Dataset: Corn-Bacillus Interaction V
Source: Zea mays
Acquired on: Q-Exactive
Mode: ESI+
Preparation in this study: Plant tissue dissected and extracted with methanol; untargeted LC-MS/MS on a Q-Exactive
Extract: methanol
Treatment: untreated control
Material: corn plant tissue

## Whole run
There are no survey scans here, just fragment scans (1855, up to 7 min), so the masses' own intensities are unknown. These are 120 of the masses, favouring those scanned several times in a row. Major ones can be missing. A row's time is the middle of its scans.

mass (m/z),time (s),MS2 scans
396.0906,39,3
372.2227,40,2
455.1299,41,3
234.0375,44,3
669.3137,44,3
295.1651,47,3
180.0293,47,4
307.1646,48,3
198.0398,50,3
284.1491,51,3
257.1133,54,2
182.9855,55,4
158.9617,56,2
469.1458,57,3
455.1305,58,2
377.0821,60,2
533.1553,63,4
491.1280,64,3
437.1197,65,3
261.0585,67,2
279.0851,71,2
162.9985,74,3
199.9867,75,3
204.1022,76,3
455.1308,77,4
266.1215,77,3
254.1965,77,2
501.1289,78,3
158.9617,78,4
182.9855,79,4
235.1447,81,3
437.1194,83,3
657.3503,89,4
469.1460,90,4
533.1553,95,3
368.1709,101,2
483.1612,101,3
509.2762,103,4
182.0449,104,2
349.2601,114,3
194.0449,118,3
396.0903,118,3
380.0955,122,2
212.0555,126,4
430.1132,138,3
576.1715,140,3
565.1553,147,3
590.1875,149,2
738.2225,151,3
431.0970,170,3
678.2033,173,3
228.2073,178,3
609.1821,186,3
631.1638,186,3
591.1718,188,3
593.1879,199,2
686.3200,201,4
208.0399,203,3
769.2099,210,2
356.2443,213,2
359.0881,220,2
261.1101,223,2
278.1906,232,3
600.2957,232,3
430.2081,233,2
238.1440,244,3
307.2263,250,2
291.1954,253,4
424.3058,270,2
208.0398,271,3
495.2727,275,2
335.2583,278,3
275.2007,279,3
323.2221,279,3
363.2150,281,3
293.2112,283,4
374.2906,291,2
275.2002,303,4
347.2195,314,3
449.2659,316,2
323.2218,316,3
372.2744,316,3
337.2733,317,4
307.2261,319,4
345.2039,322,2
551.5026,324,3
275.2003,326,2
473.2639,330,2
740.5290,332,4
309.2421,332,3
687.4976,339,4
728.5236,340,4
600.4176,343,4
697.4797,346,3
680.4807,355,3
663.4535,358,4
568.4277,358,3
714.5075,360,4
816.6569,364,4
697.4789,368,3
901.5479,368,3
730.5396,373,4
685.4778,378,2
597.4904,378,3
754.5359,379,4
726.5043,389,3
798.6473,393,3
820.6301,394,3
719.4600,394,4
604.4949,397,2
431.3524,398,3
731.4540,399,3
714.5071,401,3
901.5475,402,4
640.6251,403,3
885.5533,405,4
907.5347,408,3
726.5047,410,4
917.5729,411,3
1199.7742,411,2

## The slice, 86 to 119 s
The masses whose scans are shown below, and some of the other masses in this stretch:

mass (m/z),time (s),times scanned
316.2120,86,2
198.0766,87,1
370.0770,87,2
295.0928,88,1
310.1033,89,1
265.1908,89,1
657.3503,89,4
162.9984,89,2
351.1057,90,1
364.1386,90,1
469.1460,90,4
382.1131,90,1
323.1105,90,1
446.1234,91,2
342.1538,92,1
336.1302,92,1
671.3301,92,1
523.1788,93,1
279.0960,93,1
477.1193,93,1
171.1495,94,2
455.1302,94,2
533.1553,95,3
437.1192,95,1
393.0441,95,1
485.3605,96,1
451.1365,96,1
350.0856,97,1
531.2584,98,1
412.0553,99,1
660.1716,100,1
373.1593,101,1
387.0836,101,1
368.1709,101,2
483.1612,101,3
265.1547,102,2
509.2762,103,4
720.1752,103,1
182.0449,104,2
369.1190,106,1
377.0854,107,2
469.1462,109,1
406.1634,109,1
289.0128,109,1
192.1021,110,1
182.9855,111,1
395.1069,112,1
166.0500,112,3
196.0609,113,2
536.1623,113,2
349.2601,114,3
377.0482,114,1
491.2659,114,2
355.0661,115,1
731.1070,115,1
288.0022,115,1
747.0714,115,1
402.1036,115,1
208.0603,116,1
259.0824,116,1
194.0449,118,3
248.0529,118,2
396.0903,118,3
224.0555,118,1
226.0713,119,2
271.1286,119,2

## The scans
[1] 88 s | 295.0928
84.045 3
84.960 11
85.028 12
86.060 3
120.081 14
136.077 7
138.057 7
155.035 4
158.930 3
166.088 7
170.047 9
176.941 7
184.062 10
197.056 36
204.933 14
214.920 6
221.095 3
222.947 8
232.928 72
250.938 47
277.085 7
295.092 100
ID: Tentative composition C13H15N2O6+. A better scan would help confirm this.

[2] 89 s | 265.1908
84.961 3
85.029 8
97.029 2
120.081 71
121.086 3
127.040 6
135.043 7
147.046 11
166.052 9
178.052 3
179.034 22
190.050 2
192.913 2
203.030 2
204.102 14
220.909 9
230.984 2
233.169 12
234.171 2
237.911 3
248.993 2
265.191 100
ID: Tentative composition C15H25N2O2+. Confidence 0.58.
Annotated peaks: 85.029 = C4H5O2+ | 120.081 = C8H10N+ | 135.043 = C8H7O2+ | 265.191 = precursor

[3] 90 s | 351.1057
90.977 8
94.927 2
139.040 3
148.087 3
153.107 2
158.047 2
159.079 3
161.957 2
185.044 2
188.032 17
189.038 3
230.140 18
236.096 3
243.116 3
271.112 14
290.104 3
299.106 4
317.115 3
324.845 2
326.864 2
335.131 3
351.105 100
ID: Tentative composition C15H20NaO8+. This ion alone may not settle the call.

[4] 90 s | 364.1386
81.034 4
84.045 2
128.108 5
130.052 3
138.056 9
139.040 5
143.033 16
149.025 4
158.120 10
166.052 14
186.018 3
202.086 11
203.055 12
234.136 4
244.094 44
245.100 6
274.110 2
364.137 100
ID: Tentative composition C16H23NNaO7+. Confidence 0.77.
Annotated peaks: 81.034 = C5H5O+ | 84.045 = C4H6NO+ | 138.056 = C7H8NO2+ | 143.033 = C6H7O4+ | 202.086 = C12H12NO2+ | 203.055 = C8H11O6+ | 244.094 = C12H15NNaO3+ | 364.137 = precursor

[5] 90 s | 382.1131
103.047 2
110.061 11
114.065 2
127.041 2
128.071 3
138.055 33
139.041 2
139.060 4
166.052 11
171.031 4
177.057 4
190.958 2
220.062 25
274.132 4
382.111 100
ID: By mass alone: 138.055 C7H8NO2+, 128.071 C6H10NO2+.

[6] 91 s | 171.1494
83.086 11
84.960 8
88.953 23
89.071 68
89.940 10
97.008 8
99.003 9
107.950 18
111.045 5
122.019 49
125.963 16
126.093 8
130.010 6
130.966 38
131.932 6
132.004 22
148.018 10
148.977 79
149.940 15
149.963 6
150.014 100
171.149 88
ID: Composition C9H19N2O+; not identified further. May be an in-source fragment. Some main peaks are unassigned, so the spectrum may be mixed.

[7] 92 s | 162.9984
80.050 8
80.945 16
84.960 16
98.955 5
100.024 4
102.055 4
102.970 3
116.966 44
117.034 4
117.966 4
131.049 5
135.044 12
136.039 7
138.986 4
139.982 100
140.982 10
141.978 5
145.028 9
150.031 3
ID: Reads as inorganic or metal-containing ion. Confidence 0.80.

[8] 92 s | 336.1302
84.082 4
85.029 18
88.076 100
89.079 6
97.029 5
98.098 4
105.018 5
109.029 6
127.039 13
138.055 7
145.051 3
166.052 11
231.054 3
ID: Tentative composition C13H22NO9+. Confidence 0.68.
Annotated peaks: 85.029 = C4H5O2+ | 88.076 = C4H10NO+ | 97.029 = C5H5O2+ | 105.018 = C3H5O4+ | 109.029 = C6H5O2+ | 127.039 = C6H7O3+ | 138.055 = C7H8NO2+

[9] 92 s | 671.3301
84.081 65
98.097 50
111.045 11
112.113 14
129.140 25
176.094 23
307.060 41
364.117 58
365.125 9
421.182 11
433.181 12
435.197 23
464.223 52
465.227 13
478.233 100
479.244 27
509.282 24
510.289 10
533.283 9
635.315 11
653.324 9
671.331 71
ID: By mass alone: 112.113 C7H14N+, 111.045 C6H7O2+, 98.097 C6H12N+, 84.081 C5H10N+. Possible markers: 84.081 (lysine or pipecolate immonium).

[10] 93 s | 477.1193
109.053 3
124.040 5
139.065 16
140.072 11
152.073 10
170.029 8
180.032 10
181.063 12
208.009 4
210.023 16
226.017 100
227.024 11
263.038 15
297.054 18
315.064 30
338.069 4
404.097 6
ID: Tentative composition C18H25N2O11S+. A better scan would help confirm this. Confidence 0.69.
Annotated peaks: 170.029 = C3H8NO7+ | 210.023 = C9H8NO3S+ | 226.017 = C9H8NO4S+ | 263.038 = C13H11O4S+ | 297.054 = C12H13N2O5S+ | 315.064 = C12H15N2O6S+ | 338.069 = C15H16NO6S+

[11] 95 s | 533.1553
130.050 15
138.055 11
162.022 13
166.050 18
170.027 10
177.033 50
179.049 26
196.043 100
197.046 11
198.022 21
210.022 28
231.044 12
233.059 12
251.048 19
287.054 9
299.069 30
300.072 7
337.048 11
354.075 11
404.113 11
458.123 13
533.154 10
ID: Ion C20H29N4O11S+, likely [M+H]+ of C20H28N4O11S; structure open. Confidence 0.81. Class: Carboxylic acids and derivatives.
Annotated peaks: 130.050 = C5H8NO3+ | 138.055 = C7H8NO2+ | 162.022 = C5H8NO3S+ | 166.050 = C8H8NO3+ | 170.027 = C7H8NO2S+ | 196.043 = C9H10NO2S+ | 198.022 = C8H8NO3S+ | 210.022 = C9H8NO3S+ | 299.069 = C12H15N2O5S+ | 337.048 = C14H13N2O6S+ | 354.075 = C14H16N3O6S+ | 404.113 = C15H22N3O8S+ | 458.123 = C18H24N3O9S+ | 533.154 = precursor

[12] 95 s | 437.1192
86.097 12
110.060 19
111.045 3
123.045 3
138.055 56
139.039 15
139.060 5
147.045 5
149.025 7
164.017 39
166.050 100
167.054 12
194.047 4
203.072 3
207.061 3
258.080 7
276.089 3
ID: By mass alone: 139.039 C7H7O3+, 138.055 C7H8NO2+, 110.060 C6H8NO+, 86.097 C5H12N+.

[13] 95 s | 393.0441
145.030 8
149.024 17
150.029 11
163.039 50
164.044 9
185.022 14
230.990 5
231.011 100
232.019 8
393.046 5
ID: [M+Na]+ of C15H14O11; best candidate, uncertain: 2-O-Caffeoylhydroxycitric acid, O=C(O)CC(O)(C(=O)O)C(OC(=O)C=Cc1ccc(O)c(O)c1)C(=O)O. Confidence 0.59.
Ranked candidates for C15H14O11 [M+Na]+: 59% 2-O-Caffeoylhydroxycitric acid, O=C(O)CC(O)(C(=O)O)C(OC(=O)C=Cc1ccc(O)c(O)c1)C(=O)O | 41% other
Annotated peaks: 149.024 = C8H5O3+ | 163.039 = C9H7O3+ | 185.022 = C9H6NaO3+ | 231.011 = C6H8NaO8+ | 393.046 = precursor

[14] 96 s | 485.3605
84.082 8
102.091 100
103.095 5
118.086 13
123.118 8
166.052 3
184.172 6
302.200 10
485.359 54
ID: By mass alone: 118.086 C5H12NO2+, 102.091 C5H12NO+.

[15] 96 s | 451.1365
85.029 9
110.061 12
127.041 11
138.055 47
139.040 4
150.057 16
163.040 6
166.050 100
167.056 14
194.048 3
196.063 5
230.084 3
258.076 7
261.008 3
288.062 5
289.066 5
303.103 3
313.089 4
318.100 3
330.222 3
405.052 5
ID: Tentative composition C20H23N2O10+. This ion alone may not settle the call. Confidence 0.70.
Annotated peaks: 85.029 = C4H5O2+ | 138.055 = C7H8NO2+ | 166.050 = C8H8NO3+ | 258.076 = C14H12NO4+ | 289.066 = C10H13N2O8+ | 313.089 = C9H17N2O10+

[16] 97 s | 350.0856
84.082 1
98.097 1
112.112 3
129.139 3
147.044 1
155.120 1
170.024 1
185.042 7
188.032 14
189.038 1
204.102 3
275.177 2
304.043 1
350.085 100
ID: Tentative composition C14H17NNaO8+. Confidence 0.63.
Ranked candidates for C14H17NO8 [M+Na]+: 18% HBOA + O-Hex, O=C1Nc2ccccc2OC1OC1OC(CO)C(O)C(O)C1O | 6% O=C1Oc2ccccc2NC1OC1OC(CO)C(O)C(O)C1O | 76% other
Annotated peaks: 84.082 = C5H10N+ | 98.097 = C6H12N+ | 112.112 = C7H14N+ | 147.044 = C9H7O2+ | 185.042 = C6H10NaO5+ | 188.032 = C8H7NNaO3+ | 204.102 = C12H14NO2+ | 304.043 = C12H11NNaO7+ | 350.085 = precursor

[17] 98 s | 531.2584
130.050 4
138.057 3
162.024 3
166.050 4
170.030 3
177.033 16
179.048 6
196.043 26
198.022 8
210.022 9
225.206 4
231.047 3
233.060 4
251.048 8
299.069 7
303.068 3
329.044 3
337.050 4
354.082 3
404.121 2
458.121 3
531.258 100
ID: Composition C28H36N4NaO5+; not identified further. This ion alone may not settle the call.

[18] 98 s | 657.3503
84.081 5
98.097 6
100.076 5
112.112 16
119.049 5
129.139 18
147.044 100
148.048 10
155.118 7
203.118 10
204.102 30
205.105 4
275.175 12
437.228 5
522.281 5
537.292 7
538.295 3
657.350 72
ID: Tentative composition C34H49N4O9+. Confidence 0.74.
Ranked candidates for C34H48N4O9 [M+H]+: 11% O=C1CC(c2ccc(O)cc2)NCCCNCCCCN(C(=O)C=Cc2ccc(OC3OC(CO)C(O)C(O)C3O)cc2)CCCN1 (in silico) | 3% O=C1CC(c2ccc(OC3OC(CO)C(O)C(O)C3O)cc2)NCCCNCCCCN(C(=O)C=Cc2ccc(O)cc2)CCCN1 (in silico) | 86% other
Annotated peaks: 84.081 = C5H10N+ | 98.097 = C6H12N+ | 100.076 = C5H10NO+ | 112.112 = C7H14N+ | 119.049 = C8H7O+ | 129.139 = C7H17N2+ | 147.044 = C9H7O2+ | 155.118 = C8H15N2O+ | 203.118 = C12H15N2O+ | 204.102 = C12H14NO2+ | 275.175 = C16H23N2O2+ | 437.228 = C22H33N2O7+ | 522.281 = C26H40N3O8+ | 537.292 = C26H41N4O8+ | 657.350 = precursor

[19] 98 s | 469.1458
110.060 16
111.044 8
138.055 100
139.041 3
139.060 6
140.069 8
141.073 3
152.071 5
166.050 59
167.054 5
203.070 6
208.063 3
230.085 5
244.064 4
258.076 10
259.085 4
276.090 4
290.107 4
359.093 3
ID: Reads as metal adduct ion. Confidence 0.52.

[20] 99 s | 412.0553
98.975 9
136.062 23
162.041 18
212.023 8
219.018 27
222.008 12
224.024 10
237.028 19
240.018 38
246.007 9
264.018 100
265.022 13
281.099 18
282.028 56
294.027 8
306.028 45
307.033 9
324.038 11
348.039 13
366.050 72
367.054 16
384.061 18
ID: Precursor loses CO to 384.061, CH2O2 to 366.050, CH2O2 + H2O to 348.039.

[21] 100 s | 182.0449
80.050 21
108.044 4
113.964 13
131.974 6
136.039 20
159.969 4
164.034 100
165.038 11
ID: [M+H]+ of C8H7NO4; probably DIBOA, O=C1C(O)Oc2ccccc2N1O or a near isomer. Confidence 0.74.
Ranked candidates for C8H7NO4 [M+H]+: 37% DIBOA, O=C1C(O)Oc2ccccc2N1O | 4% O=C1Nc2ccc(O)cc2OC1O | 59% other
Annotated peaks: 80.050 = C5H6N+ | 108.044 = C6H6NO+ | 136.039 = C7H6NO2+ | 164.034 = C8H6NO3+

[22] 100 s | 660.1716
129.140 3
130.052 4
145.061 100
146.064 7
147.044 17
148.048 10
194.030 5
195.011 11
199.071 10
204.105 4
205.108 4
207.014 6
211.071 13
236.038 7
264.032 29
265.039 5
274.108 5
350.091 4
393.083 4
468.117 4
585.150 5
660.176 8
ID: Ion C26H34N3O15S+, likely [M+H]+ of C26H33N3O15S; structure open. Confidence 0.82. Class: Carboxylic acids and derivatives. A better scan would help confirm this.
Annotated peaks: 145.061 = C5H9N2O3+ | 147.044 = C9H7O2+ | 194.030 = C5H8NO7+ | 195.011 = C9H7O3S+ | 199.071 = C8H11N2O4+ | 204.105 = C9H18NO2S+ | 207.014 = C6H7O8+ | 211.071 = C9H11N2O4+ | 236.038 = C11H10NO3S+ | 264.032 = C12H10NO4S+ | 350.091 = C13H20NO8S+ | 660.176 = precursor

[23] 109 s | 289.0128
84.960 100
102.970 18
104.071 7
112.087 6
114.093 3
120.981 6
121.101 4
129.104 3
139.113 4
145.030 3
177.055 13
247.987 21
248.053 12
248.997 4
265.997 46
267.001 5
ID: Not annotated.

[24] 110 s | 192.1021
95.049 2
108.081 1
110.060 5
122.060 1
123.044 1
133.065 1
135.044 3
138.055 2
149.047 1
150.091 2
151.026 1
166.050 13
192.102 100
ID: Composition C11H14NO2+; not identified further. Confidence 0.95.
Annotated peaks: 95.049 = C6H7O+ | 110.060 = C6H8NO+ | 122.060 = C7H8NO+ | 123.044 = C7H7O2+ | 133.065 = C9H9O+ | 135.044 = C8H7O2+ | 138.055 = C7H8NO2+ | 150.091 = C9H12NO+ | 192.102 = precursor

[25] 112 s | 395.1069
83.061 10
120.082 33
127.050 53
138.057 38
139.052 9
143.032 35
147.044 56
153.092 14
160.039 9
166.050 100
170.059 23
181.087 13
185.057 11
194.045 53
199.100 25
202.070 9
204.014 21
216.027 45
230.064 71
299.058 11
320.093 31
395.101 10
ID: By mass alone: 127.050 C5H7N2O2+, 83.061 C4H7N2+.

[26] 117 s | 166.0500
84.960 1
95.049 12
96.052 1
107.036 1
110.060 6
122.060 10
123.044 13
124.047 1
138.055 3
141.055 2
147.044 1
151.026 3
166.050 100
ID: Tentative: Coixol (C8H7NO3, [M+H]+), COc1ccc2[nH]c(=O)oc2c1, or a close isomer. Compound class: Organoheterocyclic compounds / Benzoxazoles.
Annotated peaks: 95.049 = C6H7O+ | 110.060 = C6H8NO+ | 122.060 = C7H8NO+ | 123.044 = C7H7O2+ | 138.055 = C7H8NO2+ | 151.026 = C7H5NO3+• | 166.050 = precursor

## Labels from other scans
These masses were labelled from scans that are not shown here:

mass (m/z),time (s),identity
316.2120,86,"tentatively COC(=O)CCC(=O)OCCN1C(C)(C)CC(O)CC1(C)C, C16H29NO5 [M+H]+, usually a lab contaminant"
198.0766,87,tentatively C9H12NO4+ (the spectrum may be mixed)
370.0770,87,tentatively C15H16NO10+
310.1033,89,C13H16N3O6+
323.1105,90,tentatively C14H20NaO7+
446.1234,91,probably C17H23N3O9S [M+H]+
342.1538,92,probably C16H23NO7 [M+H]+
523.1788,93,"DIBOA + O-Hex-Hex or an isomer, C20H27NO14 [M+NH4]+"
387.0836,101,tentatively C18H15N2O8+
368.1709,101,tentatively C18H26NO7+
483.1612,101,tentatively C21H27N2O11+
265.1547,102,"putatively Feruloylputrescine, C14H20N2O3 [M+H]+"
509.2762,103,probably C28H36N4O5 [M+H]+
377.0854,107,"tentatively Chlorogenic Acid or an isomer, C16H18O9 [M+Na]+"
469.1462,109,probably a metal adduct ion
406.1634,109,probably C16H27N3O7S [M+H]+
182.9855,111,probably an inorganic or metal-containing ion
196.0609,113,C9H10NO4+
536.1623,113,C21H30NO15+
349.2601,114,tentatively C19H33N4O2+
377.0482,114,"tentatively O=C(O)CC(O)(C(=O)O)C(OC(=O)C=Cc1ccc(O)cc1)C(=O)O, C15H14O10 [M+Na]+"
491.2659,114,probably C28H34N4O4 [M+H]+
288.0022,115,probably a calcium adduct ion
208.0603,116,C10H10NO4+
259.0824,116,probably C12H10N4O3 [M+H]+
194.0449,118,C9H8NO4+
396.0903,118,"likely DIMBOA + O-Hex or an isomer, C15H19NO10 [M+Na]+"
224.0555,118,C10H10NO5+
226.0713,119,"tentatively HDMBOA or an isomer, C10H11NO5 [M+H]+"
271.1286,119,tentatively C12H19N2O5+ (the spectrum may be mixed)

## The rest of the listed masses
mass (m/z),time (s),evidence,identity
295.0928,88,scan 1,tentatively C13H15N2O6+
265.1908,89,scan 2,tentatively C15H25N2O2+
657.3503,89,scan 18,tentatively C34H49N4O9+
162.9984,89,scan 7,probably an inorganic or metal-containing ion
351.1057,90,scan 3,tentatively C15H20NaO8+
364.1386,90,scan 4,tentatively C16H23NNaO7+
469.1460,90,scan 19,probably a metal adduct ion
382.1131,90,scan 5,unknown
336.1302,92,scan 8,tentatively C13H22NO9+
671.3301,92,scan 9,unknown
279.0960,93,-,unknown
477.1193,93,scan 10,tentatively C18H25N2O11S+
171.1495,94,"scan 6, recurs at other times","probably C9H19N2O+ (the spectrum may be mixed) (perhaps background, or a peak's tail)"
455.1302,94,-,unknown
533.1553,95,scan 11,probably C20H28N4O11S [M+H]+
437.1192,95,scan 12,unknown
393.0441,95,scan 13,"tentatively 2-O-Caffeoylhydroxycitric acid, C15H14O11 [M+Na]+"
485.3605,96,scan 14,unknown
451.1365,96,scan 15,tentatively C20H23N2O10+
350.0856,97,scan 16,tentatively C14H17NNaO8+
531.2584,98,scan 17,probably C28H36N4NaO5+
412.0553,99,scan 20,unknown
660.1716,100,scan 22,probably C26H33N3O15S [M+H]+
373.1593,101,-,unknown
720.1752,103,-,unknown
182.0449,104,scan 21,"likely DIBOA or an isomer, C8H7NO4 [M+H]+"
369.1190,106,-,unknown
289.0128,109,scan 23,unknown
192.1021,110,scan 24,C11H14NO2+
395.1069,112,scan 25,unknown
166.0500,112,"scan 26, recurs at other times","tentatively Coixol or an isomer, C8H7NO3 [M+H]+ (perhaps background, or a peak's tail)"
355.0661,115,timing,probably [M+H]+ of the molecule that gives 377.0482 (C15H14O10)
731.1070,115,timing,probably [2M+Na]+ of the molecule that gives 377.0482 (C15H14O10)
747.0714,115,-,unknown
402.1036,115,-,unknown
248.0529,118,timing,probably [M+Na]+ of the molecule that gives 226.0713 (tentatively HDMBOA or an isomer)

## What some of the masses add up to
- At 114 s, 3 masses probably come from one molecule, tentatively O=C(O)CC(O)(C(=O)O)C(OC(=O)C=Cc1ccc(O)cc1)C(=O)O (C15H14O10): 377.0482 [M+Na]+, 355.0661 [M+H]+ and 731.1070 [2M+Na]+.
- At 119 s, 2 masses probably come from one molecule, tentatively HDMBOA or an isomer (C10H11NO5): 226.0713 [M+H]+ and 248.0529 [M+Na]+.